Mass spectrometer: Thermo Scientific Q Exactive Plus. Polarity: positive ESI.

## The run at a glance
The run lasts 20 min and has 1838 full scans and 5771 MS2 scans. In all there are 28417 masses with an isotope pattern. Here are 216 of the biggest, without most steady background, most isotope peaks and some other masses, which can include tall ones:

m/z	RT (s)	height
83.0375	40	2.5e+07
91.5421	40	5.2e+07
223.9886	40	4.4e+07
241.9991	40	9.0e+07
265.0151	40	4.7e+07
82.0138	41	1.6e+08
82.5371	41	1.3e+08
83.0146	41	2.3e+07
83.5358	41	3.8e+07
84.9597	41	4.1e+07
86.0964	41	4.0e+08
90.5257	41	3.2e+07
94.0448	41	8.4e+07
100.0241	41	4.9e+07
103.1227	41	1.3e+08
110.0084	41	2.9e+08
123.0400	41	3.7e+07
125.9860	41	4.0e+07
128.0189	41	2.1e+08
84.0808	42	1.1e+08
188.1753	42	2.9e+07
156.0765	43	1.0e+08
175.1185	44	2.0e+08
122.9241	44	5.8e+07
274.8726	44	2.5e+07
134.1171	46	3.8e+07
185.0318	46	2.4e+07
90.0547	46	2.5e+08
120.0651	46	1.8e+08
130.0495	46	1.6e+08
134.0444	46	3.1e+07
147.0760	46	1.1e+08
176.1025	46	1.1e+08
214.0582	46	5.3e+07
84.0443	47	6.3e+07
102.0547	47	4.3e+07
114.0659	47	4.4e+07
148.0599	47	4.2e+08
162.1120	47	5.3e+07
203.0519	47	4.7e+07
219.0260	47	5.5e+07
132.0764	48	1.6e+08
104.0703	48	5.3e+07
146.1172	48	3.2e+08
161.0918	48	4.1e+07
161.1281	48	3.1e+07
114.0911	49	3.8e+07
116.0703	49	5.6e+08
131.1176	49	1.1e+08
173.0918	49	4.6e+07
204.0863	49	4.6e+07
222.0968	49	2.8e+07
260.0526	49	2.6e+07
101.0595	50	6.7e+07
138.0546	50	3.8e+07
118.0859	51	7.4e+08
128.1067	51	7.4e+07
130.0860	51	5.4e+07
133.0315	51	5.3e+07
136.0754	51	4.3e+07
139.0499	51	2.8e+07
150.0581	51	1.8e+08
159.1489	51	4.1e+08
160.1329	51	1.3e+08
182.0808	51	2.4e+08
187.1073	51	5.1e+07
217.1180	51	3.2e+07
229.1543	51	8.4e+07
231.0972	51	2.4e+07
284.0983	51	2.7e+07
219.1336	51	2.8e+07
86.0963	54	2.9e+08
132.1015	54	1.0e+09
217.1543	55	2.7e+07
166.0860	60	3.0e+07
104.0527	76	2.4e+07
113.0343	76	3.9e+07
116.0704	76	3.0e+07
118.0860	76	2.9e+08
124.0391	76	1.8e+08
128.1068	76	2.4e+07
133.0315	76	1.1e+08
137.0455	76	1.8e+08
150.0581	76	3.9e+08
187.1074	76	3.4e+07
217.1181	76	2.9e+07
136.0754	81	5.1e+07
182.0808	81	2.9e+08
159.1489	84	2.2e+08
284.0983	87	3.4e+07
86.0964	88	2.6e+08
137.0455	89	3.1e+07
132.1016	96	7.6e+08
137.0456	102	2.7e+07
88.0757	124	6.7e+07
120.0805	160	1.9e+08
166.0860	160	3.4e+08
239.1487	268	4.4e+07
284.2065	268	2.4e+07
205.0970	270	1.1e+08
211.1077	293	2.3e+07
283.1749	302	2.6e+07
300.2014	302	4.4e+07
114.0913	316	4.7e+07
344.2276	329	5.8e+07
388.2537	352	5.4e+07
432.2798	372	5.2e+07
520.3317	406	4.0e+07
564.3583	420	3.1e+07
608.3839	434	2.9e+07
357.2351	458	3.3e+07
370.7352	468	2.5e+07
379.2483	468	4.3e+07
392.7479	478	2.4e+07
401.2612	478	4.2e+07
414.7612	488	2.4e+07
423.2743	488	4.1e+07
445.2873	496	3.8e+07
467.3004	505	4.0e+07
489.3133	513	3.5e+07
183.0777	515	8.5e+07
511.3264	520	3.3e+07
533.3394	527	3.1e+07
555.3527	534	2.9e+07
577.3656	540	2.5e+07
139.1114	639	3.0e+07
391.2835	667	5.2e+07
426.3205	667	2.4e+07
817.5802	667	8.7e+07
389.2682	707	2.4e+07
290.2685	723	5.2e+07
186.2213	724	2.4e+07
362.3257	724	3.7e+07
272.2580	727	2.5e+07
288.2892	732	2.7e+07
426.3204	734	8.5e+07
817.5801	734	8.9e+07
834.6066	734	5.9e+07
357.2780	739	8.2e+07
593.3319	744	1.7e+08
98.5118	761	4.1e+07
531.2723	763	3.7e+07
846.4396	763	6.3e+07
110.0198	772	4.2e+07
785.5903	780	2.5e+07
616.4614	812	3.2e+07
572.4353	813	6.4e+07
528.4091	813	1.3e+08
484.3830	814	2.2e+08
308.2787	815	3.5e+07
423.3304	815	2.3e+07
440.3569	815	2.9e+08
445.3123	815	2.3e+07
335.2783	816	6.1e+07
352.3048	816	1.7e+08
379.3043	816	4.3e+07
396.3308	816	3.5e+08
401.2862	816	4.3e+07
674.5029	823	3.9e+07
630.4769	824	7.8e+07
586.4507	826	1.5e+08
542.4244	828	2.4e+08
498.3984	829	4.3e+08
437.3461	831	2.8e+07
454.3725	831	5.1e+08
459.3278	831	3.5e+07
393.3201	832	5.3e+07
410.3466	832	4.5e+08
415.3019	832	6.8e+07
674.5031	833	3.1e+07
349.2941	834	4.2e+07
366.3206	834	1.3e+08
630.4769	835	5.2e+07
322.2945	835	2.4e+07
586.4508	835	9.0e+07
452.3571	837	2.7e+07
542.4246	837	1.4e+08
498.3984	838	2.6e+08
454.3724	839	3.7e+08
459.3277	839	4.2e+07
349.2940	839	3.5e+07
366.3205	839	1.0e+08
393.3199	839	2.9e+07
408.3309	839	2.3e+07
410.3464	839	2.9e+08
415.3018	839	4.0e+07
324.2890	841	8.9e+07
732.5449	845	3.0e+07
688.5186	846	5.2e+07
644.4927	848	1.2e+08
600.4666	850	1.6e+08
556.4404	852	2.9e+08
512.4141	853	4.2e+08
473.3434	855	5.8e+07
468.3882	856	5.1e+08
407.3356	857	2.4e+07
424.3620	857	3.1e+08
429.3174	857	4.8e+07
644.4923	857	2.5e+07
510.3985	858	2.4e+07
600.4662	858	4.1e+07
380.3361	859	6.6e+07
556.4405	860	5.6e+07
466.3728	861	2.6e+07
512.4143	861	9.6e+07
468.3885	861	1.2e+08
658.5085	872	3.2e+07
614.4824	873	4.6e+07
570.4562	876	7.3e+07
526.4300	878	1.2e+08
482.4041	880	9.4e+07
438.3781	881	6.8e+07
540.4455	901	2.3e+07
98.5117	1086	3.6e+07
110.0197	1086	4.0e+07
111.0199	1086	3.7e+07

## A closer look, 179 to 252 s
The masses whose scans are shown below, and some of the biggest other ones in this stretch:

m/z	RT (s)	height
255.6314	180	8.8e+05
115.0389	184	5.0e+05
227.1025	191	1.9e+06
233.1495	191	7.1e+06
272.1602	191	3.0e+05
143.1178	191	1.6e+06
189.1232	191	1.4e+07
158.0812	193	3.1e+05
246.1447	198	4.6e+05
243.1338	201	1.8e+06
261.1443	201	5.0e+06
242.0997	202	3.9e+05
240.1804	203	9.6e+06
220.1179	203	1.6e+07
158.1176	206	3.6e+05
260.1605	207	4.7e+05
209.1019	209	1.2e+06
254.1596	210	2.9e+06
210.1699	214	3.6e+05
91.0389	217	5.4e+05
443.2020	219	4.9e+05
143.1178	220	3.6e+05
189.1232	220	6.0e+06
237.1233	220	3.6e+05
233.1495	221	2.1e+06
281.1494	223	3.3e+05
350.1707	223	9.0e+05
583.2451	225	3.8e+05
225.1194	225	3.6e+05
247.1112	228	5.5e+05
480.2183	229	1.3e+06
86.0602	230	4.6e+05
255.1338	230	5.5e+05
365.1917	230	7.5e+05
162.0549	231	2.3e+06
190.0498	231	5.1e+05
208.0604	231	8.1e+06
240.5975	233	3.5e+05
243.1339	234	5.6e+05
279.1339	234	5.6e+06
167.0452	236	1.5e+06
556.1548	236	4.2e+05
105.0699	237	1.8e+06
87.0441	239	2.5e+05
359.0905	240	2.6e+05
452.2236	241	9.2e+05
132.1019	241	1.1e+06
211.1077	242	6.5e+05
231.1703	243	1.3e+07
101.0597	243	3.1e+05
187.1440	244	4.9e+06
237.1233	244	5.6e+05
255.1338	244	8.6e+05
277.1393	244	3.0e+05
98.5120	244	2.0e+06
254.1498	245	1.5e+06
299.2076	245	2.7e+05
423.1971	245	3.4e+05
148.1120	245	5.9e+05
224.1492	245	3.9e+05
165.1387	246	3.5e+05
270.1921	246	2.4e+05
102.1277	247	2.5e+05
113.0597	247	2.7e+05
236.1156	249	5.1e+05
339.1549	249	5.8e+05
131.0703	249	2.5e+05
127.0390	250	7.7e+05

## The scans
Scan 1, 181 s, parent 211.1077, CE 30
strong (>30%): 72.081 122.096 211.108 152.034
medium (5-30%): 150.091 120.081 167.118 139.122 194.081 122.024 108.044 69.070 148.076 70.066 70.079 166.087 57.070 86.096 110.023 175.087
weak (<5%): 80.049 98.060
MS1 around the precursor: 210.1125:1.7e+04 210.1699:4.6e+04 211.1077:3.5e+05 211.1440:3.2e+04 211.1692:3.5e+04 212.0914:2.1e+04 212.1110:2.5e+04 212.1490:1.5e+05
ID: Ion C10H15N2O3+, likely [M+H]+ of C10H14N2O3; structure open.
Chance of each structure for C10H14N2O3 [M+H]+: 0.12 NCCCCn1c(C=O)ccc1C(=O)O (in silico); 0.88 other
Annotated peaks: 211.108: precursor; 194.081: C10H12NO3+ (NH3 lost); 175.087: C10H11N2O+ (2 H2O lost); 167.118: C9H15N2O+ (CO2 lost); 152.034: C7H6NO3+ (C3H9N lost); 150.091: C9H12NO+ (CH3NO2 lost); 148.076: C9H10NO+ (CH5NO2 lost); 139.122: C8H15N2+ (C2O3 lost); 122.096: C8H12N+ (C2H3NO3 lost); 122.024: C6H4NO2+ (C4H11NO lost); 120.081: C8H10N+ (C2H5NO3 lost); 110.023: C5H4NO2+; 108.044: C6H6NO+; 98.060: C5H8NO+; 86.096: C5H12N+; 80.049: C5H6N+; 72.081: C4H10N+; 70.066: C4H8N+; 69.070: C5H9+; 57.070: C4H9+

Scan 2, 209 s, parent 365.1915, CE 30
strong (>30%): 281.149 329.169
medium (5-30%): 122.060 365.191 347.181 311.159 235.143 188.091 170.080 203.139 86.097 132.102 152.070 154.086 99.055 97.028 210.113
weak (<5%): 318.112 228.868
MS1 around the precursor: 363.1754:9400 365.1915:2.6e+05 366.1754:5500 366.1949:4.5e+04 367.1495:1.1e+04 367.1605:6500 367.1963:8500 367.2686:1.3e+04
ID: Ion C15H29N2O8+, likely [M+H]+ of C15H28N2O8; structure open. Class: Carboxylic acids and derivatives.
Annotated peaks: 365.191: precursor; 347.181: C15H27N2O7+ (H2O lost); 329.169: C15H25N2O6+ (2 H2O lost); 311.159: C15H23N2O5+ (3 H2O lost); 281.149: C14H21N2O4+; 235.143: C13H19N2O2+; 203.139: C9H19N2O3+; 188.091: C8H14NO4+; 170.080: C8H12NO3+; 154.086: C8H12NO2+; 152.070: C8H10NO2+; 132.102: C6H14NO2+; 122.060: C7H8NO+; 99.055: C4H7N2O+; 97.028: C5H5O2+; 86.097: C5H12N+

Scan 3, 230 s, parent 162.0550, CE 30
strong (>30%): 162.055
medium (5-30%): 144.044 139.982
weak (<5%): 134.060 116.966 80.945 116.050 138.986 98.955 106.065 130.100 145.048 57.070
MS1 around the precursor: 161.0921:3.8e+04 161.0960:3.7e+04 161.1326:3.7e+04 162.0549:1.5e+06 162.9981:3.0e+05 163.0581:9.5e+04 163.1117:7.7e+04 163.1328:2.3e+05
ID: Ion formula C9H8NO2+; adduct and structure open. May be an in-source fragment.
Annotated peaks: 162.055: precursor; 144.044: C9H6NO+ (H2O lost); 134.060: C8H8NO+ (CO lost); 116.050: C8H6N+ (CH2O2 lost)

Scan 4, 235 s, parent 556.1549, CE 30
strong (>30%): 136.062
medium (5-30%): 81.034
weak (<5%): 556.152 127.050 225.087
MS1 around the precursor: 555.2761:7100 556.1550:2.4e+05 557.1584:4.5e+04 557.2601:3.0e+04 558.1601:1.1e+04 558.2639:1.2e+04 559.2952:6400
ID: Ion formula C20H27N7O10P+; adduct and structure open.
Annotated peaks: 556.152: precursor; 136.062: C5H6N5+; 81.034: C5H5O+

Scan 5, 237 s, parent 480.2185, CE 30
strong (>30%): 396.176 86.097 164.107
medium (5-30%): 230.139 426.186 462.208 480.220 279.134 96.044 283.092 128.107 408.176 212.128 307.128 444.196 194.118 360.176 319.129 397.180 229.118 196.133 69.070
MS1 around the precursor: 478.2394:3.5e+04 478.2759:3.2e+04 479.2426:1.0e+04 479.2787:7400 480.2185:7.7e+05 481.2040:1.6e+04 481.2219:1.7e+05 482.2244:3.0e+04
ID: Ion C19H34N3O11+, likely [M+H]+ of C19H33N3O11; structure open.
Annotated peaks: 480.220: precursor; 462.208: C19H32N3O10+ (H2O lost); 444.196: C19H30N3O9+ (2 H2O lost); 426.186: C19H28N3O8+ (3 H2O lost); 408.176: C19H26N3O7+; 396.176: C18H26N3O7+; 360.176: C15H26N3O7+; 319.129: C16H19N2O5+; 230.139: C11H20NO4+; 229.118: C10H17N2O4+; 212.128: C11H18NO3+; 196.133: C11H18NO2+; 194.118: C11H16NO2+; 164.107: C10H14NO+; 128.107: C7H14NO+; 96.044: C5H6NO+; 86.097: C5H12N+; 69.070: C5H9+

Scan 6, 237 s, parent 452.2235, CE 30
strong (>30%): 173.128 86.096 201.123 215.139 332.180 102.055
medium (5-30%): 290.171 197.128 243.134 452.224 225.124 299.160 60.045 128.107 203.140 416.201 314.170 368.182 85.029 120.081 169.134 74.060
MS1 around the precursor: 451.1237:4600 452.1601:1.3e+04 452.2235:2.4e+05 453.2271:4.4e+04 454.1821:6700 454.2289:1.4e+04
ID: Ion C18H34N3O10+, likely [M+H]+ of C18H33N3O10; structure open.
Annotated peaks: 452.224: precursor; 416.201: C18H30N3O8+ (2 H2O lost); 368.182: C17H26N3O6+; 332.180: C14H26N3O6+; 314.170: C14H24N3O5+; 299.160: C14H23N2O5+; 290.171: C12H24N3O5+; 243.134: C11H19N2O4+; 225.124: C11H17N2O3+; 215.139: C10H19N2O3+; 201.123: C9H17N2O3+; 197.128: C10H17N2O2+; 173.128: C8H17N2O2+; 169.134: C9H17N2O+; 128.107: C7H14NO+; 120.081: C8H10N+; 102.055: C4H8NO2+; 86.096: C5H12N+; 85.029: C4H5O2+; 74.060: C3H8NO+; 60.045: C2H6NO+

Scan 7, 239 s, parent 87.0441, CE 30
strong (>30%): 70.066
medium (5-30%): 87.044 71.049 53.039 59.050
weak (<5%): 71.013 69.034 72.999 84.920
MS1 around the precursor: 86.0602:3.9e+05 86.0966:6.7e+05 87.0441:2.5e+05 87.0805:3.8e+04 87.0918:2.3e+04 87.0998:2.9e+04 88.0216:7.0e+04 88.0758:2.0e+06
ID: Small ions: 71.049 C4H7O+, 59.050 C3H7O+.

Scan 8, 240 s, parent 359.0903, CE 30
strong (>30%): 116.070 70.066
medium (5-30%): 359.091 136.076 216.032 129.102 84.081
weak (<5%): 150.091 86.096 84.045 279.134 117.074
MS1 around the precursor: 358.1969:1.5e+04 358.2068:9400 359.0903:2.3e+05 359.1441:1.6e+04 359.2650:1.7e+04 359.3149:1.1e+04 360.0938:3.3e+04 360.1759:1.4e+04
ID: Ion C14H19N2O7S+, likely [M+H]+ of C14H18N2O7S; structure open.
Chance of each structure for C14H18N2O7S [M+H]+: 0.21 NC(Cc1ccc(OS(=O)(=O)O)cc1)C(=O)N1CCCC1C(=O)O (in silico); 0.79 other
Annotated peaks: 359.091: precursor; 216.032: C8H10NO4S+; 150.091: C9H12NO+; 136.076: C8H10NO+; 129.102: C6H13N2O+; 116.070: C5H10NO2+; 84.081: C5H10N+; 70.066: C4H8N+

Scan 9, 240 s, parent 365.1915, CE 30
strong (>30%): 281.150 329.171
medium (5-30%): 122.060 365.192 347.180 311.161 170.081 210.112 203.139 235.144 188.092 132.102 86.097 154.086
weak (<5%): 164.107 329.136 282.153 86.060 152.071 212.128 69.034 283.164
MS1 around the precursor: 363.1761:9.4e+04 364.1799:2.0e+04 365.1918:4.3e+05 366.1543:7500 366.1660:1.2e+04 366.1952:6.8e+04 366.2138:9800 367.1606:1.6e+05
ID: Ion C15H29N2O8+, likely [M+H]+ of C15H28N2O8; structure open.
Annotated peaks: 365.192: precursor; 347.180: C15H27N2O7+ (H2O lost); 329.171: C15H25N2O6+ (2 H2O lost); 311.161: C15H23N2O5+ (3 H2O lost); 281.150: C14H21N2O4+; 235.144: C13H19N2O2+; 203.139: C9H19N2O3+; 188.092: C8H14NO4+; 170.081: C8H12NO3+; 164.107: C10H14NO+; 154.086: C8H12NO2+; 132.102: C6H14NO2+; 122.060: C7H8NO+; 86.097: C5H12N+

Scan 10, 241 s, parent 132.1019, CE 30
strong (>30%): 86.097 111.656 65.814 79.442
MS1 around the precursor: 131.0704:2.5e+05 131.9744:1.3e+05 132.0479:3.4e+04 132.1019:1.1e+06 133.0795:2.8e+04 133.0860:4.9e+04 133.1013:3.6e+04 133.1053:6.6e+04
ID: Ion formula C6H14NO2+; adduct and structure open. This scan alone may not settle the call. Some main peaks are unassigned, so the spectrum may be mixed.

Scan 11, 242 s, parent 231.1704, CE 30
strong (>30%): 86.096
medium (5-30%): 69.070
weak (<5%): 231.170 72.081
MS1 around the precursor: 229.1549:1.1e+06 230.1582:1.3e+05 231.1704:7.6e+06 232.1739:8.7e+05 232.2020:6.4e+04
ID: Tentatively H-Ile-Val-OH, CCC(C)C(N)C(=O)NC(C(=O)O)C(C)C or a related isomer (C11H22N2O3, [M+H]+).
Chance of each structure for C11H22N2O3 [M+H]+: 0.40 H-Ile-Val-OH, CCC(C)C(N)C(=O)NC(C(=O)O)C(C)C; 0.06 Leucylvaline, CC(C)CC(N)C(=O)NC(C(=O)O)C(C)C; 0.54 other
Annotated peaks: 231.170: precursor; 86.096: C5H12N+; 69.070: C5H9+

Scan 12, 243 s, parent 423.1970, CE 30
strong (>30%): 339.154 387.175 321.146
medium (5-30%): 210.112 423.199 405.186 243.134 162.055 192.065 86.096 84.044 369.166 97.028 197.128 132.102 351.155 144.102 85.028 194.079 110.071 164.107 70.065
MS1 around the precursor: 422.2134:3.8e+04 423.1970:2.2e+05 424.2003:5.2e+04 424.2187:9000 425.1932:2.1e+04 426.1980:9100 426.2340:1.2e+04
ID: Ion C17H31N2O10+, likely [M+H]+ of C17H30N2O10; structure open. Class: Carboxylic acids and derivatives.
Annotated peaks: 423.199: precursor; 405.186: C17H29N2O9+ (H2O lost); 387.175: C17H27N2O8+ (2 H2O lost); 369.166: C17H25N2O7+ (3 H2O lost); 351.155: C17H23N2O6+; 339.154: C16H23N2O6+; 243.134: C11H19N2O4+; 210.112: C11H16NO3+; 197.128: C10H17N2O2+; 192.065: C10H10NO3+; 164.107: C10H14NO+; 162.055: C9H8NO2+; 144.102: C7H14NO2+; 132.102: C6H14NO2+; 97.028: C5H5O2+; 86.096: C5H12N+; 85.028: C4H5O2+; 84.044: C4H6NO+; 70.065: C4H8N+

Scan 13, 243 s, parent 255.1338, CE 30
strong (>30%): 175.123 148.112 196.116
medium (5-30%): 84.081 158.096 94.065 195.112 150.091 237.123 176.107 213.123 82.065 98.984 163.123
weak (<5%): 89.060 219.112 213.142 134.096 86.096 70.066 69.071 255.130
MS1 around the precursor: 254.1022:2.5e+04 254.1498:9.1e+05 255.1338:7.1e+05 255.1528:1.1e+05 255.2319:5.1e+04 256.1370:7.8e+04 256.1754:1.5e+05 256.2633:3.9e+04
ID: [M+H]+ of C12H18N2O4; best candidate, uncertain: pyrraline, NC(CCCCn1c(C=O)ccc1CO)C(=O)O.
Chance of each structure for C12H18N2O4 [M+H]+: 0.52 pyrraline, NC(CCCCn1c(C=O)ccc1CO)C(=O)O; 0.48 other
Annotated peaks: 237.123: C12H17N2O3+ (H2O lost); 219.112: C12H15N2O2+ (2 H2O lost); 213.123: C10H17N2O3+ (C2H2O lost); 195.112: C10H15N2O2+ (C2H4O2 lost); 176.107: C11H14NO+ (CH5NO3 lost); 175.123: C11H15N2+ (CH4O4 lost); 163.123: C10H15N2+ (C2H4O4 lost); 158.096: C11H12N+; 150.091: C9H12NO+; 148.112: C10H14N+; 134.096: C9H12N+; 94.065: C6H8N+; 89.060: C4H9O2+; 86.096: C5H12N+; 84.081: C5H10N+; 82.065: C5H8N+

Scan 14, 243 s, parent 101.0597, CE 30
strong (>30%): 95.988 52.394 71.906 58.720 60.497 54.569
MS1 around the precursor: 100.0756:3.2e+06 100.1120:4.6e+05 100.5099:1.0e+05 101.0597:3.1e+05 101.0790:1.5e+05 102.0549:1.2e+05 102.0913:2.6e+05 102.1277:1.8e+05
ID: Best ion formula, uncertain: C5H9O2+. This scan alone may not settle the call. Some main peaks are unassigned, so the spectrum may be mixed. The spectrum may be mixed.

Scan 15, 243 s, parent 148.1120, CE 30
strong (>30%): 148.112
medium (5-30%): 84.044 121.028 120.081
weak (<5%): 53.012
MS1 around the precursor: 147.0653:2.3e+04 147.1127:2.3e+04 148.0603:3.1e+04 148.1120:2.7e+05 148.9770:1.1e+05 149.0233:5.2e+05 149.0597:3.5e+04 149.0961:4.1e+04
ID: Best ion formula, uncertain: C10H14N+. This scan alone may not settle the call.

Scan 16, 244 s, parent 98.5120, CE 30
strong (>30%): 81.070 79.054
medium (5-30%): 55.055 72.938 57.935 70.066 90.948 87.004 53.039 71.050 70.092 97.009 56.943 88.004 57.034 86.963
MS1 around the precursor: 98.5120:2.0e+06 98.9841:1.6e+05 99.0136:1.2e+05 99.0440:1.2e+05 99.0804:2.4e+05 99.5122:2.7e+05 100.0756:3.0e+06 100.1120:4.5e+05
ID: No annotation.

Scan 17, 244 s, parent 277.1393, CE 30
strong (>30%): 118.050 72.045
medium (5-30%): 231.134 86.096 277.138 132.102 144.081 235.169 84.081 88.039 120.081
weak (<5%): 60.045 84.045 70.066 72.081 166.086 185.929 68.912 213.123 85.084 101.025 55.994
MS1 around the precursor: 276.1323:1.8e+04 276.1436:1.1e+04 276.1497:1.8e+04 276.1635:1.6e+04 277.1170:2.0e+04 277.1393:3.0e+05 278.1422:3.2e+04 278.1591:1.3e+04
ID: Ion C11H21N2O6+, likely [M+H]+ of C11H20N2O6; structure open.
Annotated peaks: 277.138: precursor; 231.134: C10H19N2O4+ (CH2O2 lost); 144.081: C10H10N+; 132.102: C6H14NO2+; 120.081: C8H10N+; 118.050: C4H8NO3+; 88.039: C3H6NO2+; 86.096: C5H12N+; 84.081: C5H10N+; 84.045: C4H6NO+; 72.045: C3H6NO+; 60.045: C2H6NO+

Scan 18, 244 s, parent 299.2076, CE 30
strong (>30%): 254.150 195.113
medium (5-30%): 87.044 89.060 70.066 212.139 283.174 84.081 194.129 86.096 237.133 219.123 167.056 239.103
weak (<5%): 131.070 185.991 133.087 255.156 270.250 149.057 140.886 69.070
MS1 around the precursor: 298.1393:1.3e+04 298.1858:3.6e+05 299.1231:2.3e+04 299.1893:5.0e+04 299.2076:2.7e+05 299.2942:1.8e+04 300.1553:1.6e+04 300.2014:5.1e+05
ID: Best ion formula, uncertain: C14H27N4O3+.
Annotated peaks: 254.150: C12H20N3O3+ (C2H7N lost); 219.123: C11H15N4O+; 212.139: C10H18N3O2+ (C4H9NO lost); 195.113: C10H15N2O2+; 194.129: C10H16N3O+; 131.070: C6H11O3+; 87.044: C4H7O2+; 86.096: C5H12N+; 84.081: C5H10N+; 70.066: C4H8N+

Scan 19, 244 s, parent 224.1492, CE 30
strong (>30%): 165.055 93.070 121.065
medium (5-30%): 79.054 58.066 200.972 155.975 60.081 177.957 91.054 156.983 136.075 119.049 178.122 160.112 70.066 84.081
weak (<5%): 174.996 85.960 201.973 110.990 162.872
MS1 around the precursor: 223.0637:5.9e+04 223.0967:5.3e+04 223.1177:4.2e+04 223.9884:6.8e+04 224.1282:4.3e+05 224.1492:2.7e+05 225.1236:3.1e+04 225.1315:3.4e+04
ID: Small ions: 60.081 C3H10N+, 58.066 C3H8N+. The spectrum may be mixed.

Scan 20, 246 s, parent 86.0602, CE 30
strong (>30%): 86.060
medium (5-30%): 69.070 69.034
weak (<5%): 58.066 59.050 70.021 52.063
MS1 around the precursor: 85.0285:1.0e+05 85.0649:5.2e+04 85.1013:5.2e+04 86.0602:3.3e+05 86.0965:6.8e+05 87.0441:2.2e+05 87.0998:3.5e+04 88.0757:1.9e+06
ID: Ion formula C4H8NO+; adduct and structure open. The spectrum may be mixed.
Annotated peaks: 86.060: precursor; 69.034: C4H5O+ (NH3 lost); 59.050: C3H7O+ (HCN lost); 58.066: C3H8N+ (CO lost)

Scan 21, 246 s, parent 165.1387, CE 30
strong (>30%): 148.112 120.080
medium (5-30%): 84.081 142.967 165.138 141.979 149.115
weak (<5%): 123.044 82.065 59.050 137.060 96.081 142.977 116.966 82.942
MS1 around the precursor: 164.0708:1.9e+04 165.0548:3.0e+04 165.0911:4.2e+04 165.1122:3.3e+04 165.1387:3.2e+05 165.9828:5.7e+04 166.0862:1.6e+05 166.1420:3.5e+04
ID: Ion formula C10H17N2+; adduct and structure open.
Annotated peaks: 165.138: precursor; 148.112: C10H14N+ (NH3 lost); 120.080: C8H10N+ (C2H7N lost); 84.081: C5H10N+ (C5H7N lost); 82.065: C5H8N+ (C5H9N lost)

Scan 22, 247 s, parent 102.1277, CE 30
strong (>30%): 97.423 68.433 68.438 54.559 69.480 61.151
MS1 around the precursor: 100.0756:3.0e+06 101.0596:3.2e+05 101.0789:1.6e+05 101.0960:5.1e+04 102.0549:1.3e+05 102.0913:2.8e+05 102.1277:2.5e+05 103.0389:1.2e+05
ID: Best ion formula, uncertain: C6H16N+. This scan alone may not settle the call. Some main peaks are unassigned, so the spectrum may be mixed. The spectrum may be mixed.

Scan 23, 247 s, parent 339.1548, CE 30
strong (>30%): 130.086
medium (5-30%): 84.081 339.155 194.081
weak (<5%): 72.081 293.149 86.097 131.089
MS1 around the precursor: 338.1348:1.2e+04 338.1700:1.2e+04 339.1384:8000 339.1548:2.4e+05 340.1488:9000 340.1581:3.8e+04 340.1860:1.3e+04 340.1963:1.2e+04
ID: Comes out with scan 12, which has this ion among its fragments, so it may be a piece broken off in the ion source. Going by this scan only: Ion C16H23N2O6+, likely [M+H]+ of C16H22N2O6; structure open. Class: Carboxylic acids and derivatives.
Annotated peaks: 339.155: precursor; 194.081: C10H12NO3+; 130.086: C6H12NO2+; 84.081: C5H10N+

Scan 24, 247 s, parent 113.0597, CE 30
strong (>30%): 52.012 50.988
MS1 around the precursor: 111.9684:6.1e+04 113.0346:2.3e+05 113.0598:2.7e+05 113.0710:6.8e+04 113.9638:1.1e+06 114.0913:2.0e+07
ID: Best ion formula, uncertain: C6H9O2+. This ion alone may not settle the call. Some main peaks are unassigned, so the spectrum may be mixed. The spectrum may be mixed.

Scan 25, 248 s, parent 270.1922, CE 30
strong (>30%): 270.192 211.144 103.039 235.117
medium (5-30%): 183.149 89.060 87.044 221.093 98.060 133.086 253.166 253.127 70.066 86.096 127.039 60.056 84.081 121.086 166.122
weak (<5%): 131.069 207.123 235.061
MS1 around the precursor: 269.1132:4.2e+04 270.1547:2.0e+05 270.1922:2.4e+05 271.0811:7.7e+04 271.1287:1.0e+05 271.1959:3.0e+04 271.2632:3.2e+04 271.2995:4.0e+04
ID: Ion C12H24N5O2+, likely [M+H]+ of C12H23N5O2; structure open.
Chance of each structure for C12H23N5O2 [M+H]+: 0.30 cyclo(L-Leu-Arg), CC(C)CC1NC(=O)C(CCCNC(=N)N)NC1=O; 0.05 CCC(C)C1NC(=O)C(CCCNC(=N)N)NC1=O (in silico); 0.65 other
Annotated peaks: 270.192: precursor; 253.166: C12H21N4O2+ (NH3 lost); 211.144: C11H19N2O2+ (CH5N3 lost); 207.123: C10H15N4O+; 183.149: C10H19N2O+ (C2H5N3O lost); 166.122: C10H16NO+; 98.060: C5H8NO+; 87.044: C4H7O2+; 86.096: C5H12N+; 84.081: C5H10N+; 70.066: C4H8N+

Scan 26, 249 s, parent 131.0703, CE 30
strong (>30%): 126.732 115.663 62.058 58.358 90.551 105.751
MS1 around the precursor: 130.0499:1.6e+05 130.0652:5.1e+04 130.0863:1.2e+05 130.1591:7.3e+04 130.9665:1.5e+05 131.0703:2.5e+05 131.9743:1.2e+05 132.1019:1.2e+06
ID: Best ion formula, uncertain: C6H11O3+. This scan alone may not settle the call. Some main peaks are unassigned, so the spectrum may be mixed.

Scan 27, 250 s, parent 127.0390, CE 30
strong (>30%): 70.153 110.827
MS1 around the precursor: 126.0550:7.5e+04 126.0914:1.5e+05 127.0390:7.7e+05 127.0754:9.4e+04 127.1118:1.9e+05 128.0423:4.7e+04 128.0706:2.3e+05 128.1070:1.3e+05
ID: Best ion formula, uncertain: C6H7O3+. This ion alone may not settle the call. Some main peaks are unassigned, so the spectrum may be mixed.

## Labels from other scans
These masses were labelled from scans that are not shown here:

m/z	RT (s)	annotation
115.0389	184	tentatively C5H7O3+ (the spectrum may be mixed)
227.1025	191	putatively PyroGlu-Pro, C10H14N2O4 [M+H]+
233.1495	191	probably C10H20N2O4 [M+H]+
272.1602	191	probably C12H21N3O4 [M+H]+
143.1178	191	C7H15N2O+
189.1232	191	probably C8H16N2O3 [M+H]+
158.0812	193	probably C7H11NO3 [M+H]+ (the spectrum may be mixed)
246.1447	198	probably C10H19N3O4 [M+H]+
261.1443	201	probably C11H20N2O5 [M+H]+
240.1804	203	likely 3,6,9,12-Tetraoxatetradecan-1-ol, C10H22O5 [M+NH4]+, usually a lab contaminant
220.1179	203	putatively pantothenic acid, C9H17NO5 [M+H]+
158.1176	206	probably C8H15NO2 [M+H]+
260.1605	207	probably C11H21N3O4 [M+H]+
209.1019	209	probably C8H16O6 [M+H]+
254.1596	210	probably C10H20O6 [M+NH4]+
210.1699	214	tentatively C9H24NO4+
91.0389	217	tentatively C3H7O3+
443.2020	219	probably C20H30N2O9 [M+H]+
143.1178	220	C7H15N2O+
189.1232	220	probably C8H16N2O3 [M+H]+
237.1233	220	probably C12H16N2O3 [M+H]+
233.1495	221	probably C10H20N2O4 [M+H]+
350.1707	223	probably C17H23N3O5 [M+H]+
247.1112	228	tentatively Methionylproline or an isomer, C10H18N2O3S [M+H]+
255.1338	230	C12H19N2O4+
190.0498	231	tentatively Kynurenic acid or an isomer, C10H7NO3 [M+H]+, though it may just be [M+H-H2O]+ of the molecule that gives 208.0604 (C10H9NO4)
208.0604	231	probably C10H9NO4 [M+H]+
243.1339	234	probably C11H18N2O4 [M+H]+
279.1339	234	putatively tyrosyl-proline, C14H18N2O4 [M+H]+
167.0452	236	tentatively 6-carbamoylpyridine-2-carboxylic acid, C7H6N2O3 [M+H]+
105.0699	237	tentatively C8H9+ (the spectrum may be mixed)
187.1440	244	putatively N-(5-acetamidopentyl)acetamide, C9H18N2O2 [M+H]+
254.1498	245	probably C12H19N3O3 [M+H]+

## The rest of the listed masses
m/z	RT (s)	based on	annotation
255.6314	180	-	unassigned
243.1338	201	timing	probably [M+H-H2O]+ of the molecule that gives 261.1443 (C11H20N2O5)
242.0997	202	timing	probably [M+Na]+ of the molecule that gives 220.1179 (putatively pantothenic acid)
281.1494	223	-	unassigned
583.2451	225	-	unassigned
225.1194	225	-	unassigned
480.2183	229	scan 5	probably C19H33N3O11 [M+H]+
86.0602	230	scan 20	C4H8NO+ (the spectrum may be mixed)
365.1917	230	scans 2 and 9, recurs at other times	probably C15H28N2O8 [M+H]+ (perhaps background, or a peak's tail)
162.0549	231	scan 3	C9H8NO2+
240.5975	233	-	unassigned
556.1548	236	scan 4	C20H27N7O10P+
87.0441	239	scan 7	unassigned
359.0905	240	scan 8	probably C14H18N2O7S [M+H]+
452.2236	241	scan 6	probably C18H33N3O10 [M+H]+
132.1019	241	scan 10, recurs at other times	probably C6H14NO2+ (the spectrum may be mixed) (perhaps background, or a peak's tail)
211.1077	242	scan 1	probably C10H14N2O3 [M+H]+
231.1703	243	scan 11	tentatively H-Ile-Val-OH or an isomer, C11H22N2O3 [M+H]+
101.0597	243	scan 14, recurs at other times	tentatively C5H9O2+ (the spectrum may be mixed) (perhaps background, or a peak's tail)
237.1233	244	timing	probably [M+H-H2O]+ of the molecule that gives 255.1338 (tentatively pyrraline)
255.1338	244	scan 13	tentatively pyrraline, C12H18N2O4 [M+H]+
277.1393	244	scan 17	probably C11H20N2O6 [M+H]+
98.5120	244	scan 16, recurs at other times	unassigned (perhaps background, or a peak's tail)
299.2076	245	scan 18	tentatively C14H27N4O3+
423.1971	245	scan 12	probably C17H30N2O10 [M+H]+
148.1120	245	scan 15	tentatively C10H14N+
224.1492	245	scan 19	unassigned
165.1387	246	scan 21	C10H17N2+
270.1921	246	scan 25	probably C12H23N5O2 [M+H]+
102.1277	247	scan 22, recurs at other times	tentatively C6H16N+ (the spectrum may be mixed) (perhaps background, or a peak's tail)
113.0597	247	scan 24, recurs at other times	tentatively C6H9O2+ (the spectrum may be mixed) (perhaps background, or a peak's tail)
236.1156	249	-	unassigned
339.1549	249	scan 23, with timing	C16H23N2O6+, probably an in-source fragment of the molecule that gives 423.1971 (C17H30N2O10)
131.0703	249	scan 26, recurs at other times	tentatively C6H11O3+ (the spectrum may be mixed) (perhaps background, or a peak's tail)
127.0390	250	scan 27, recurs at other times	tentatively C6H7O3+ (the spectrum may be mixed) (perhaps background, or a peak's tail)

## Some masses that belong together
- At 201 s, 2 masses probably come from one molecule, C11H20N2O5: 261.1443 [M+H]+ and 243.1338 [M+H-H2O]+.
- At 203 s, 2 masses probably come from one molecule, putatively pantothenic acid (C9H17NO5): 220.1179 [M+H]+ and 242.0997 [M+Na]+.
- At 244 s, 2 masses probably come from one molecule, tentatively pyrraline (C12H18N2O4): 255.1338 [M+H]+ and 237.1233 [M+H-H2O]+.
- At 245 s, 2 masses probably come from one molecule, C17H30N2O10: 423.1971 [M+H]+ and 339.1549 fragment.